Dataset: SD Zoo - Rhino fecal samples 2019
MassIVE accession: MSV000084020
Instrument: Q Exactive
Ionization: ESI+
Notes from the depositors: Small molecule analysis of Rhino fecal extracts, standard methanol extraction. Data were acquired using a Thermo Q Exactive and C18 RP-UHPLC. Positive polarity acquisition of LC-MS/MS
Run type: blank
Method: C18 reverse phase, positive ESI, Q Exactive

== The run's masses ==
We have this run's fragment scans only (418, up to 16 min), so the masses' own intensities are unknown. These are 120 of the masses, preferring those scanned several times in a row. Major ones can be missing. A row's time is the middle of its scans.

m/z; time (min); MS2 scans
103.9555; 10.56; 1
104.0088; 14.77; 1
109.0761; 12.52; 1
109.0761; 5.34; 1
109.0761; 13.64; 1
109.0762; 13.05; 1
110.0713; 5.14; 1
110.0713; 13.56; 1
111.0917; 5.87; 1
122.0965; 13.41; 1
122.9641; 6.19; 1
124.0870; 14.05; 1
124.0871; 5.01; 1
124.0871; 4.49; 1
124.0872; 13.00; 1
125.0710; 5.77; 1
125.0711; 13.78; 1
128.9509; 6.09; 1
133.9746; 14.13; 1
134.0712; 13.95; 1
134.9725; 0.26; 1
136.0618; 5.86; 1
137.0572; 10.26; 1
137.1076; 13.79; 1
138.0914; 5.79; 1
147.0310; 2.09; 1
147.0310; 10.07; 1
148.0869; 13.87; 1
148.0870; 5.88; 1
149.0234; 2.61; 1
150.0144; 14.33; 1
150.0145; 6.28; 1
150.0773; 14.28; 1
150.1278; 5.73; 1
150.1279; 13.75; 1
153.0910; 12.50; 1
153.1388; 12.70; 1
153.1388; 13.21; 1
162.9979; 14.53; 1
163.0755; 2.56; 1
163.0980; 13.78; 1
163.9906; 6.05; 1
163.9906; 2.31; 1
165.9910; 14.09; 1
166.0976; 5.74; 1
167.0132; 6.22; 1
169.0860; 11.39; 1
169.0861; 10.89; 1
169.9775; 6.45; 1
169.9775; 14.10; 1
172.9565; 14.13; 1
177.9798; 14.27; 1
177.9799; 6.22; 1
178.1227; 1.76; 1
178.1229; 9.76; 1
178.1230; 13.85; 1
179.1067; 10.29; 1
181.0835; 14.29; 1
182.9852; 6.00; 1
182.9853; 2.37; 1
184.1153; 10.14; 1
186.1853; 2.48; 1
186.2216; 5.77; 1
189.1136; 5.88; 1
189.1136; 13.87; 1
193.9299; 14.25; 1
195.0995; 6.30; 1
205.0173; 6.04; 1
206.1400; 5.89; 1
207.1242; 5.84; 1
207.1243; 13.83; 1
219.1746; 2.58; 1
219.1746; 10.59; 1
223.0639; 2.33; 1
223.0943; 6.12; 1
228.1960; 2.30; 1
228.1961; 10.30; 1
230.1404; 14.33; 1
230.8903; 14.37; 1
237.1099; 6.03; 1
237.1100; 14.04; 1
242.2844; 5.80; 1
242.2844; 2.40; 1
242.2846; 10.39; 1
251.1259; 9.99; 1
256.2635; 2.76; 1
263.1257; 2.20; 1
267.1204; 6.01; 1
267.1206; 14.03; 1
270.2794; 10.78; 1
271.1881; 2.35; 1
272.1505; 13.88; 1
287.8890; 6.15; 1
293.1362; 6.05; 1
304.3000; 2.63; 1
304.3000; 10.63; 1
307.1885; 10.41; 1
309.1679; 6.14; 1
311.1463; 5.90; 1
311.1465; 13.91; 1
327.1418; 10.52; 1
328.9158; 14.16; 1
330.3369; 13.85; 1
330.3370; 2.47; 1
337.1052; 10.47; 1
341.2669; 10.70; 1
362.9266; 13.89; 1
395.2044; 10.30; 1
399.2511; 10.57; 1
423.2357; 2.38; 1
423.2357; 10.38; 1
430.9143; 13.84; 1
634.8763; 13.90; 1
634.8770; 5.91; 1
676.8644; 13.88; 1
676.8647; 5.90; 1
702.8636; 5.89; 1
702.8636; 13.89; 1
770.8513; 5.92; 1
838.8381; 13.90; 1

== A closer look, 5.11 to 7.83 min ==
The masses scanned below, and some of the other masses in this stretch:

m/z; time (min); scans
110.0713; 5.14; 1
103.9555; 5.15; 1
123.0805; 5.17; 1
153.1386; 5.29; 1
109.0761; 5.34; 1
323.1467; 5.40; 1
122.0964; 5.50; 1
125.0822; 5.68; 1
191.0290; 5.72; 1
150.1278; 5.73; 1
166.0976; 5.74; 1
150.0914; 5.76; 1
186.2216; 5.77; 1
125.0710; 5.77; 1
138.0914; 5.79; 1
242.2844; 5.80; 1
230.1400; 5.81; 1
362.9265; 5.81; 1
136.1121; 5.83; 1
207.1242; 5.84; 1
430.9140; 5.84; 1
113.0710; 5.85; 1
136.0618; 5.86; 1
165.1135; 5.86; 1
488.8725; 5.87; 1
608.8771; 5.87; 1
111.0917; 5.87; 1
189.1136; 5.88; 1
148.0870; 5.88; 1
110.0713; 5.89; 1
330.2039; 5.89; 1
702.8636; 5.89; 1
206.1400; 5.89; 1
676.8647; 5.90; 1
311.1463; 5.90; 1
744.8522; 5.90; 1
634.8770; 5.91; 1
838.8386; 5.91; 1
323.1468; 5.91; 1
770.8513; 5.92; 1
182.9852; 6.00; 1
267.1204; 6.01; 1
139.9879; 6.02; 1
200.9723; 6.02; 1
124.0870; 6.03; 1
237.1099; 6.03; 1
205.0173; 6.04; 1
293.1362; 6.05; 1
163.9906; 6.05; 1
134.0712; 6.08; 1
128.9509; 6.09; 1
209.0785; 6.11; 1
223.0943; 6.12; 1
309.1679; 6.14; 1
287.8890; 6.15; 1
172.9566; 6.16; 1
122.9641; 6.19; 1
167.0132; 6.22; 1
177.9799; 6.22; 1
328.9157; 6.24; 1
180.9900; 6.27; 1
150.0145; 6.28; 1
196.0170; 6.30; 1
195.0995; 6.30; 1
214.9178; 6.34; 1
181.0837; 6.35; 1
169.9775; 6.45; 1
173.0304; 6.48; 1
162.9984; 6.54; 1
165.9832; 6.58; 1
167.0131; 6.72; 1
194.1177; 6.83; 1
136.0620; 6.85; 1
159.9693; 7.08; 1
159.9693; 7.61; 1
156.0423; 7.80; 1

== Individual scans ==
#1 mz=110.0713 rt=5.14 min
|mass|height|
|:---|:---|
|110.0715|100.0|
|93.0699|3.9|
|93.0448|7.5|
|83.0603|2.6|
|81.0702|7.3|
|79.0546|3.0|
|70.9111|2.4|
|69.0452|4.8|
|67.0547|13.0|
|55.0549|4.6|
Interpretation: Composition C5H8N3+; not identified further.

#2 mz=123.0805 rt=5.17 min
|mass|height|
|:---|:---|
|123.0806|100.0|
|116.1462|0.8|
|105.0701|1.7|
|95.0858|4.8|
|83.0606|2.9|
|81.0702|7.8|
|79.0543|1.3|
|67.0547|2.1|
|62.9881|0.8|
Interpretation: C8H11O+; most likely C8H10O as [M+H]+. No structure assigned. Class: Phenols.
Possible structures for C8H10O [M+H]+ (probability): 3,4-Xylenol, Cc1ccc(O)cc1C 0.08; 2,6-Xylenol, Cc1cccc(C)c1O 0.06; 4-Ethylphenol, CCc1ccc(O)cc1 0.05; 2,4-dimethylphenol, Cc1ccc(O)c(C)c1 0.04; 2,3-dimethylphenol, Cc1cccc(O)c1C 0.04; other 0.73
Peak assignments: 67.0547 C5H7+ loss of C3H4O; 79.0543 C6H7+ loss of C2H4O; 81.0702 C6H9+ loss of C2H2O; 95.0858 C7H11+ loss of CO; 105.0701 C8H9+ loss of H2O; 123.0806 C8H11O+ precursor

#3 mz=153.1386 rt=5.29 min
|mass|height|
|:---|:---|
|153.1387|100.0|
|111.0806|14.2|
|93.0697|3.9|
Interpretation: Ion formula probably C9H17N2+.

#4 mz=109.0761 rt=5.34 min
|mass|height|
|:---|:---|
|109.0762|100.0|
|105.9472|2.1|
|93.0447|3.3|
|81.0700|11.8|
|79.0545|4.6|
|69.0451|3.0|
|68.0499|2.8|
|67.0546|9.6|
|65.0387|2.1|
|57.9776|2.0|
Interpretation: C6H9N2+; most likely C6H8N2 as [M+H]+. No structure assigned.
Possible structures for C6H8N2 [M+H]+ (probability): 2,6-dimethylpyrazine, Cc1cncc(C)n1 0.14; 2,5-dimethylpyrazine, Cc1cnc(C)cn1 0.05; other 0.81
Peak assignments: 65.0387 C5H5+ loss of CH4N2; 67.0546 C5H7+ loss of CH2N2; 68.0499 C4H6N+ loss of C2H3N; 69.0451 C3H5N2+ loss of C3H4; 93.0447 C5H5N2+ loss of CH4; 109.0762 C6H9N2+ precursor

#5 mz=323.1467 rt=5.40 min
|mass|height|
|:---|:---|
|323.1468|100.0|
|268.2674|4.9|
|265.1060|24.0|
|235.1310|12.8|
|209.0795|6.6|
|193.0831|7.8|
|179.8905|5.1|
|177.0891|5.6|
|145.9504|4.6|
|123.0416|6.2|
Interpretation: C15H24NaO6+; most likely C15H24O6 as [M+Na]+. No structure assigned.
Possible structures for C15H24O6 [M+Na]+ (probability): C=CCOC1C(C2COC(C)(C)O2)OC2OC(C)(C)OC21 0.06; C=CCC1(O)C(C2COC(C)(C)O2)OC2OC(C)(C)OC21 0.06; C=CC1(O)C2OC(C)(C)OC2OC1(C)C1COC(C)(C)O1 0.03; other 0.85
Peak assignments: 123.0416 C5H8NaO2+; 177.0891 C9H14NaO2+; 193.0831 C9H14NaO3+; 209.0795 C9H14NaO4+; 235.1310 C12H20NaO3+ loss of C3H4O3; 265.1060 C12H18NaO5+ loss of C3H6O; 323.1468 C15H24NaO6+ precursor

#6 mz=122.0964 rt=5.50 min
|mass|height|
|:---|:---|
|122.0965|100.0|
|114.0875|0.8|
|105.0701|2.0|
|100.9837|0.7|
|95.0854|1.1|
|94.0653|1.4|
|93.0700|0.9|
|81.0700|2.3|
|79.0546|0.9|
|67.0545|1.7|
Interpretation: Composition C8H12N+; not identified further.
Peak assignments: 67.0545 C5H7+ loss of C3H5N; 79.0546 C6H7+ loss of C2H5N; 81.0700 C6H9+ loss of C2H3N; 93.0700 C7H9+ loss of CH3N; 94.0653 C6H8N+ loss of C2H4; 95.0854 C7H11+ loss of HCN; 105.0701 C8H9+ loss of NH3; 122.0965 C8H12N+ precursor

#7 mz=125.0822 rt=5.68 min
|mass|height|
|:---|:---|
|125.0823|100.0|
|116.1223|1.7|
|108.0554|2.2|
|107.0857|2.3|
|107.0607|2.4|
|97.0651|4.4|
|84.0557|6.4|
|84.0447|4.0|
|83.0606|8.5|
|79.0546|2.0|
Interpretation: Ion formula probably C5H9N4+. This spectrum alone may not be enough to confirm it.
Peak assignments: 83.0606 C4H7N2+ loss of CH2N2; 84.0557 C3H6N3+ loss of C2H3N; 108.0554 C5H6N3+ loss of NH3; 125.0823 C5H9N4+ precursor

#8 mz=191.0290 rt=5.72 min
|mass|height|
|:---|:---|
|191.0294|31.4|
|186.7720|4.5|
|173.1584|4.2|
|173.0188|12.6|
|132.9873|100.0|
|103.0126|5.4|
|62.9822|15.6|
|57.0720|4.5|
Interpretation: Likely inorganic or metal-containing ion.

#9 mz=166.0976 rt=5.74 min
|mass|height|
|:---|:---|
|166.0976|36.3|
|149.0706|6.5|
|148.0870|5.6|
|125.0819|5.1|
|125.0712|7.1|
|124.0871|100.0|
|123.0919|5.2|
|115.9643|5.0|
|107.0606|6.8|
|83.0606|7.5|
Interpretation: C8H12N3O+; most likely C8H11N3O as [M+H]+. No structure assigned.
Possible structures for C8H11N3O [M+H]+ (probability): N-(2,5-dimethylpyrimidin-4-yl)acetamide, CC(=O)Nc1nc(C)ncc1C (in silico) 0.09; CC(=O)Nc1cnc(C)nc1C (in silico) 0.04; CC(=O)Nc1nc(C)cnc1C (in silico) 0.04; other 0.83
Peak assignments: 83.0606 C4H7N2+ loss of C4H5NO; 107.0606 C6H7N2+ loss of C2H5NO; 123.0919 C7H11N2+ loss of HNCO; 124.0871 C6H10N3+ loss of C2H2O; 125.0712 C6H9N2O+ loss of C2H3N; 148.0870 C8H10N3+ loss of H2O; 149.0706 C8H9N2O+ loss of NH3; 166.0976 C8H12N3O+ precursor

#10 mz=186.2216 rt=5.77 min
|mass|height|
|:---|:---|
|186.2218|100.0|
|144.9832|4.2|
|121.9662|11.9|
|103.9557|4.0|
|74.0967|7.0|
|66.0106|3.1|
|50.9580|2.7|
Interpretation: Ion formula probably C12H28N+.

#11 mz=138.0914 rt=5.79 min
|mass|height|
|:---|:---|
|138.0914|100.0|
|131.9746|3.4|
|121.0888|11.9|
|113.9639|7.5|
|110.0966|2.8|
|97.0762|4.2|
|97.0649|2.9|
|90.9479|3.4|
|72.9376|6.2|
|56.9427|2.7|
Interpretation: C8H12NO+; most likely C8H11NO as [M+H]+. No structure assigned.

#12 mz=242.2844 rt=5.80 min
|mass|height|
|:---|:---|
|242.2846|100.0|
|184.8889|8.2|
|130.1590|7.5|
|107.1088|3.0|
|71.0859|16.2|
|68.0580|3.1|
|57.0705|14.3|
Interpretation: Composition C16H36N+; not identified further.
Peak assignments: 57.0705 C4H9+; 71.0859 C5H11+; 130.1590 C8H20N+; 242.2846 C16H36N+ precursor

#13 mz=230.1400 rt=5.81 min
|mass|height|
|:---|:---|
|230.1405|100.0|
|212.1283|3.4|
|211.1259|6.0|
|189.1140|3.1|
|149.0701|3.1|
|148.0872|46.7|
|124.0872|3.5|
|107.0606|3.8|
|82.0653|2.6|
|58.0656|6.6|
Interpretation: Ion formula probably C12H16N5+.
Peak assignments: 58.0656 C3H8N+; 82.0653 C5H8N+; 107.0606 C6H7N2+; 124.0872 C6H10N3+; 148.0872 C8H10N3+ loss of C4H6N2; 189.1140 C10H13N4+ loss of C2H3N; 230.1405 C12H16N5+ precursor

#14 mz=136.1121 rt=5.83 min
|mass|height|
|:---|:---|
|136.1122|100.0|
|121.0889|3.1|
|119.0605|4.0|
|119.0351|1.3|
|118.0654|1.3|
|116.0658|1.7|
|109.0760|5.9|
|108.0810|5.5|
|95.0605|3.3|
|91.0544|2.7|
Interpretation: Composition C9H14N+; not identified further.

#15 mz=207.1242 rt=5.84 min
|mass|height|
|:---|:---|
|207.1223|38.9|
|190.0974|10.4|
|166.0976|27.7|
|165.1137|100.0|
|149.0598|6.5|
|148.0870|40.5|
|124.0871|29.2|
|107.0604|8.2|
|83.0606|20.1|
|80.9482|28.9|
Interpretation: Composition C10H15N4O+; not identified further.
Peak assignments: 83.0606 C4H7N2+; 107.0604 C6H7N2+; 124.0871 C6H10N3+ loss of C4H5NO; 148.0870 C8H10N3+ loss of C2H5NO; 165.1137 C8H13N4+ loss of C2H2O; 166.0976 C8H12N3O+ loss of C2H3N; 190.0974 C10H12N3O+ loss of NH3; 207.1223 C10H15N4O+ precursor

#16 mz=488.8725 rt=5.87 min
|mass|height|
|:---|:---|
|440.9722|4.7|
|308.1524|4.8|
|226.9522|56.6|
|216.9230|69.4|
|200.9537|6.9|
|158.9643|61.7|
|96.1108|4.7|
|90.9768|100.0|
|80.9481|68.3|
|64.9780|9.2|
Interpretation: Likely inorganic or metal-containing ion.

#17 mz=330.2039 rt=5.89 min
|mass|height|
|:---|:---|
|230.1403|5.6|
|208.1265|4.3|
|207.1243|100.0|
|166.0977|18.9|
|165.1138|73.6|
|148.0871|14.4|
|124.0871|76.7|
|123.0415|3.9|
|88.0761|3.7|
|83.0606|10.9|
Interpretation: Low-mass fragments fit 166.0977 C8H12N3O+, 165.1138 C8H13N4+, 124.0871 C6H10N3+, 83.0606 C4H7N2+. Ranked ion formulas (unconfirmed): C16H24N7O+, score 0.17. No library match.

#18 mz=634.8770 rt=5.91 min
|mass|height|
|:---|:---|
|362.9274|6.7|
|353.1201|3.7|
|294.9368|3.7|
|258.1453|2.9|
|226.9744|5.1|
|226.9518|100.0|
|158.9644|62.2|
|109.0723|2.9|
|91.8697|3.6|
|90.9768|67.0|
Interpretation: Likely salt cluster ion.

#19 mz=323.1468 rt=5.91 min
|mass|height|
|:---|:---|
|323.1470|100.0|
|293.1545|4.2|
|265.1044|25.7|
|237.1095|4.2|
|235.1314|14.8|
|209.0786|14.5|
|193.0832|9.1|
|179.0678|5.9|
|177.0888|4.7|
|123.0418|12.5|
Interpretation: C15H24NaO6+; most likely C15H24O6 as [M+Na]+. No structure assigned.
Peak assignments: 123.0418 C5H8NaO2+; 177.0888 C9H14NaO2+; 179.0678 C8H12NaO3+; 193.0832 C9H14NaO3+; 209.0786 C9H14NaO4+; 235.1314 C12H20NaO3+ loss of C3H4O3; 237.1095 C11H18NaO4+ loss of C4H6O2; 265.1044 C12H18NaO5+ loss of C3H6O; 323.1470 C15H24NaO6+ precursor

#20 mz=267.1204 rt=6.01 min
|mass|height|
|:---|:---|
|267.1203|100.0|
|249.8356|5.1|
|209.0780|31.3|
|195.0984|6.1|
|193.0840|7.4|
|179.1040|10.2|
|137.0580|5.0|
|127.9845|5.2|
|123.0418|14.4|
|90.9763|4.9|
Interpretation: C12H20NaO5+; most likely C12H20O5 as [M+Na]+. No structure assigned.
Peak assignments: 123.0418 C5H8NaO2+; 137.0580 C6H10NaO2+; 179.1040 C9H16NaO2+ loss of C3H4O3; 193.0840 C9H14NaO3+ loss of C3H6O2; 209.0780 C9H14NaO4+ loss of C3H6O; 267.1203 C12H20NaO5+ precursor

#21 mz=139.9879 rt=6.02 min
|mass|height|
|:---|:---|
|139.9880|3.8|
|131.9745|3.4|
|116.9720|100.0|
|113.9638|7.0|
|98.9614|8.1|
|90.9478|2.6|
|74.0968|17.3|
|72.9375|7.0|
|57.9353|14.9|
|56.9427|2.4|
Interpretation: Likely inorganic or metal-containing ion.

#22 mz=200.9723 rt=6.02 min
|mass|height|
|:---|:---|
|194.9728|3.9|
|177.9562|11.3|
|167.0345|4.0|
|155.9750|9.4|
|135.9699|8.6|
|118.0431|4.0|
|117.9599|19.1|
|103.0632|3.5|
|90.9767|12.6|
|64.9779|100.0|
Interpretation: Likely inorganic or metal-containing ion.

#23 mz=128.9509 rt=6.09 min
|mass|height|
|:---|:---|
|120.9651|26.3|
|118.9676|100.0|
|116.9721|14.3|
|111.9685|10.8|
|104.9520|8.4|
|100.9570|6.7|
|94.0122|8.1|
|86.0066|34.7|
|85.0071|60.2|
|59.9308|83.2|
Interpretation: Likely inorganic or metal-containing ion.

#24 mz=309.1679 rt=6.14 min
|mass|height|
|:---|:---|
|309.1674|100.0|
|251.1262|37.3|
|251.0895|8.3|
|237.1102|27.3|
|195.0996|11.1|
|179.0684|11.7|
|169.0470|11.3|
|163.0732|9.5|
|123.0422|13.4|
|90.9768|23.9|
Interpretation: Ion formula probably C15H26NaO5+.
Peak assignments: 123.0422 C5H8NaO2+; 163.0732 C8H12NaO2+; 169.0470 C6H10NaO4+; 179.0684 C8H12NaO3+; 195.0996 C9H16NaO3+; 237.1102 C11H18NaO4+ loss of C4H8O; 251.0895 C11H16NaO5+ loss of C4H10; 251.1262 C12H20NaO4+ loss of C3H6O; 309.1674 C15H26NaO5+ precursor

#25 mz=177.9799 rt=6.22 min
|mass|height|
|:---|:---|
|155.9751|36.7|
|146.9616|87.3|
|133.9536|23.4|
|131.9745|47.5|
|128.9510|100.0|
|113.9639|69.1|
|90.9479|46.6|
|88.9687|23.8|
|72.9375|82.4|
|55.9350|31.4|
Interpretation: Likely inorganic or metal-containing ion.

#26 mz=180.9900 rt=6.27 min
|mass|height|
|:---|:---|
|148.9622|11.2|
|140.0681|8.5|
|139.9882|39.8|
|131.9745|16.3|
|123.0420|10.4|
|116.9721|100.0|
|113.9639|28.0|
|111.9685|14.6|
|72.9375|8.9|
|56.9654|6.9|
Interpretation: Likely inorganic or metal-containing ion.

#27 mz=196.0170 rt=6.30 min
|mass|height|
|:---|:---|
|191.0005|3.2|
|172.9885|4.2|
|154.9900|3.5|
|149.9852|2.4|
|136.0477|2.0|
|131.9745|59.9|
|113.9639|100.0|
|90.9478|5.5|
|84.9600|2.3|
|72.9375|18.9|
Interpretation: Likely inorganic or metal-containing ion.

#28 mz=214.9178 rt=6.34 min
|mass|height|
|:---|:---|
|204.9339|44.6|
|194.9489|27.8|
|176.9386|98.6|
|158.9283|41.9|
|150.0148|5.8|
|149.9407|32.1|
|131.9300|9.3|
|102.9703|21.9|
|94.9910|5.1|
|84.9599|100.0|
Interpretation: Likely inorganic or metal-containing ion.

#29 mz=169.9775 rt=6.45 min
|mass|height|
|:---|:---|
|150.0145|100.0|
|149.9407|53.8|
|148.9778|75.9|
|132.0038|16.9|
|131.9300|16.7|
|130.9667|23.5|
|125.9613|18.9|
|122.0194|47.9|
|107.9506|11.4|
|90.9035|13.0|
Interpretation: Formula: undetermined. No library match.

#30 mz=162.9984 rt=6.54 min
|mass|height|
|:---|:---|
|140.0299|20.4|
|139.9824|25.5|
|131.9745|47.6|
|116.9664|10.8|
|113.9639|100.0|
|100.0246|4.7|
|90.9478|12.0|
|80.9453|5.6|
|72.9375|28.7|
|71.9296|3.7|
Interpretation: Likely inorganic or metal-containing ion.

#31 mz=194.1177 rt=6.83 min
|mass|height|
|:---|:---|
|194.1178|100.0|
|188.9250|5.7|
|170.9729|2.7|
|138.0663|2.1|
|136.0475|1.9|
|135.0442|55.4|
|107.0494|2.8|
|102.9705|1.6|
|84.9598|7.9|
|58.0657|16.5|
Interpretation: Composition C11H16NO2+; not identified further.
Possible structures for C11H16NO2 [M]+ (probability): (4-carboxyphenyl)methyl-trimethylazanium, C[N+](C)(C)Cc1ccc(C(=O)O)cc1 0.32; (3-carboxyphenyl)methyl-trimethylazanium, C[N+](C)(C)Cc1cccc(C(=O)O)c1 0.05; other 0.63
Peak assignments: 58.0657 C3H8N+; 107.0494 C7H7O+ loss of C4H9NO; 135.0442 C8H7O2+ loss of C3H9N; 194.1178 C11H16NO2+ precursor

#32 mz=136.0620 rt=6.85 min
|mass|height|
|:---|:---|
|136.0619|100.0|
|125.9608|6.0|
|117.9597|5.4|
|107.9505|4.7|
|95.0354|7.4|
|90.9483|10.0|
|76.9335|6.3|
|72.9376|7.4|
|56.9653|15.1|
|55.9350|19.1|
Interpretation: Likely inorganic or metal-containing ion.

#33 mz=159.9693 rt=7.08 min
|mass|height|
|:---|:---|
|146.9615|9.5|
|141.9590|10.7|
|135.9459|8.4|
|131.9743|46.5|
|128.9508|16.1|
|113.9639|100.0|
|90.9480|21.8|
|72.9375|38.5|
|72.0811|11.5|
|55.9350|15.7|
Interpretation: Likely inorganic or metal-containing ion.

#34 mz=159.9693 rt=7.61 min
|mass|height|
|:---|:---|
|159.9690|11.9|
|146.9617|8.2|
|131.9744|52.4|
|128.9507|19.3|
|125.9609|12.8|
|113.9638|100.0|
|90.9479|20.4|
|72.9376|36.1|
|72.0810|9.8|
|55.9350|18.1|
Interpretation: Likely inorganic or metal-containing ion.

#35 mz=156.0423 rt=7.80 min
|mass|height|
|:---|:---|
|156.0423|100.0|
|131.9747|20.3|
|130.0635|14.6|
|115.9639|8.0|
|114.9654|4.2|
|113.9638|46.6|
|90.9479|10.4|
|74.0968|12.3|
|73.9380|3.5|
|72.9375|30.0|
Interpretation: Formula: undetermined. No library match.

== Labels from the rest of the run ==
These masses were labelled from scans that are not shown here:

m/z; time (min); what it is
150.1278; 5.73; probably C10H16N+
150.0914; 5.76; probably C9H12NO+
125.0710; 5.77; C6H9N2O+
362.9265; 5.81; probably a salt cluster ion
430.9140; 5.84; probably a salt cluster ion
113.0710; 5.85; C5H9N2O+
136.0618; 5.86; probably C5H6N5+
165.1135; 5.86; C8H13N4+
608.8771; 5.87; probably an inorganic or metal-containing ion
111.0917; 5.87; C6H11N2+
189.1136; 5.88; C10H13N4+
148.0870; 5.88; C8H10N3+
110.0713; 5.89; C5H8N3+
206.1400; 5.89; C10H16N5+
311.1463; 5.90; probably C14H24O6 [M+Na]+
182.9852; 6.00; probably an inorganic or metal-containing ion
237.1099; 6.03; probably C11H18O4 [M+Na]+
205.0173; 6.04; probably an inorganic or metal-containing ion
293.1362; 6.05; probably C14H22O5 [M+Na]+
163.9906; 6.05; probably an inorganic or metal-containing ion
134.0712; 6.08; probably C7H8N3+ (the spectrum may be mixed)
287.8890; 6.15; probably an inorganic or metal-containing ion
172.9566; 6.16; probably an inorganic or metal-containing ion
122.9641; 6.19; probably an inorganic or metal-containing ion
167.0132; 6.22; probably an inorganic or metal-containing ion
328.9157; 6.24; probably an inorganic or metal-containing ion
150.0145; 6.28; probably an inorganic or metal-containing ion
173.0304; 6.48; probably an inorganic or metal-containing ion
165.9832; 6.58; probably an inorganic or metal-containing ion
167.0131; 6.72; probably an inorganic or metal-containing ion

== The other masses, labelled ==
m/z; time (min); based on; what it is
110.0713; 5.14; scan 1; probably C5H8N3+
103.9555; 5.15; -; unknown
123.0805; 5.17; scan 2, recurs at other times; probably C8H10O [M+H]+ (perhaps background, or a peak's tail)
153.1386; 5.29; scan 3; tentatively C9H17N2+
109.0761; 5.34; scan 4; probably C6H8N2 [M+H]+
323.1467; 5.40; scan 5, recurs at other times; probably C15H24O6 [M+Na]+ (perhaps background, or a peak's tail)
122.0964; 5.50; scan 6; C8H12N+
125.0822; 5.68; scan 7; tentatively C5H9N4+
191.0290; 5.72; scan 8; probably an inorganic or metal-containing ion
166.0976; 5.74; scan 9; probably C8H11N3O [M+H]+
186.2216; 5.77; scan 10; tentatively C12H28N+
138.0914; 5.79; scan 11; probably C8H11NO [M+H]+
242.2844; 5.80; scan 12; C16H36N+
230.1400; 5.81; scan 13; tentatively C12H16N5+
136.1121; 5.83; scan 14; probably C9H14N+
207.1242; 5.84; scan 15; C10H15N4O+
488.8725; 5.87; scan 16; probably an inorganic or metal-containing ion
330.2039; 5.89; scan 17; unknown
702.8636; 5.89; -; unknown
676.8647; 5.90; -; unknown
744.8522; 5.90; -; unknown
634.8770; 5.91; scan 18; probably a salt cluster ion
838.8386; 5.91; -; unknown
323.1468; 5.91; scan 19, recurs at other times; probably C15H24O6 [M+Na]+ (perhaps background, or a peak's tail)
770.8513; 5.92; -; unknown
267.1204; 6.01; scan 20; probably C12H20O5 [M+Na]+
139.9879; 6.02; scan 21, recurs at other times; probably an inorganic or metal-containing ion (perhaps background, or a peak's tail)
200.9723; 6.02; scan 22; probably an inorganic or metal-containing ion
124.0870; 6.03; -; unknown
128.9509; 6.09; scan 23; probably an inorganic or metal-containing ion
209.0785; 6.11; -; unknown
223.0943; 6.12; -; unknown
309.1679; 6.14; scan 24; tentatively C15H26NaO5+
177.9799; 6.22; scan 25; probably an inorganic or metal-containing ion
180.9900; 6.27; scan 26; probably an inorganic or metal-containing ion
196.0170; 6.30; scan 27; probably an inorganic or metal-containing ion
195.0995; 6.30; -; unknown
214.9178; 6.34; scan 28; probably an inorganic or metal-containing ion
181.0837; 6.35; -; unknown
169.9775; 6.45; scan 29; unknown
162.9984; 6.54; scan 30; probably an inorganic or metal-containing ion
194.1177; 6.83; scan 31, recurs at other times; C11H16NO2+ (perhaps background, or a peak's tail)
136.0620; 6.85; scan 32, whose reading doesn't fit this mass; unknown
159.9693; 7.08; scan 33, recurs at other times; probably an inorganic or metal-containing ion (perhaps background, or a peak's tail)
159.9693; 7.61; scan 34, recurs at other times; probably an inorganic or metal-containing ion (perhaps background, or a peak's tail)
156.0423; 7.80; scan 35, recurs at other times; unknown (perhaps background, or a peak's tail)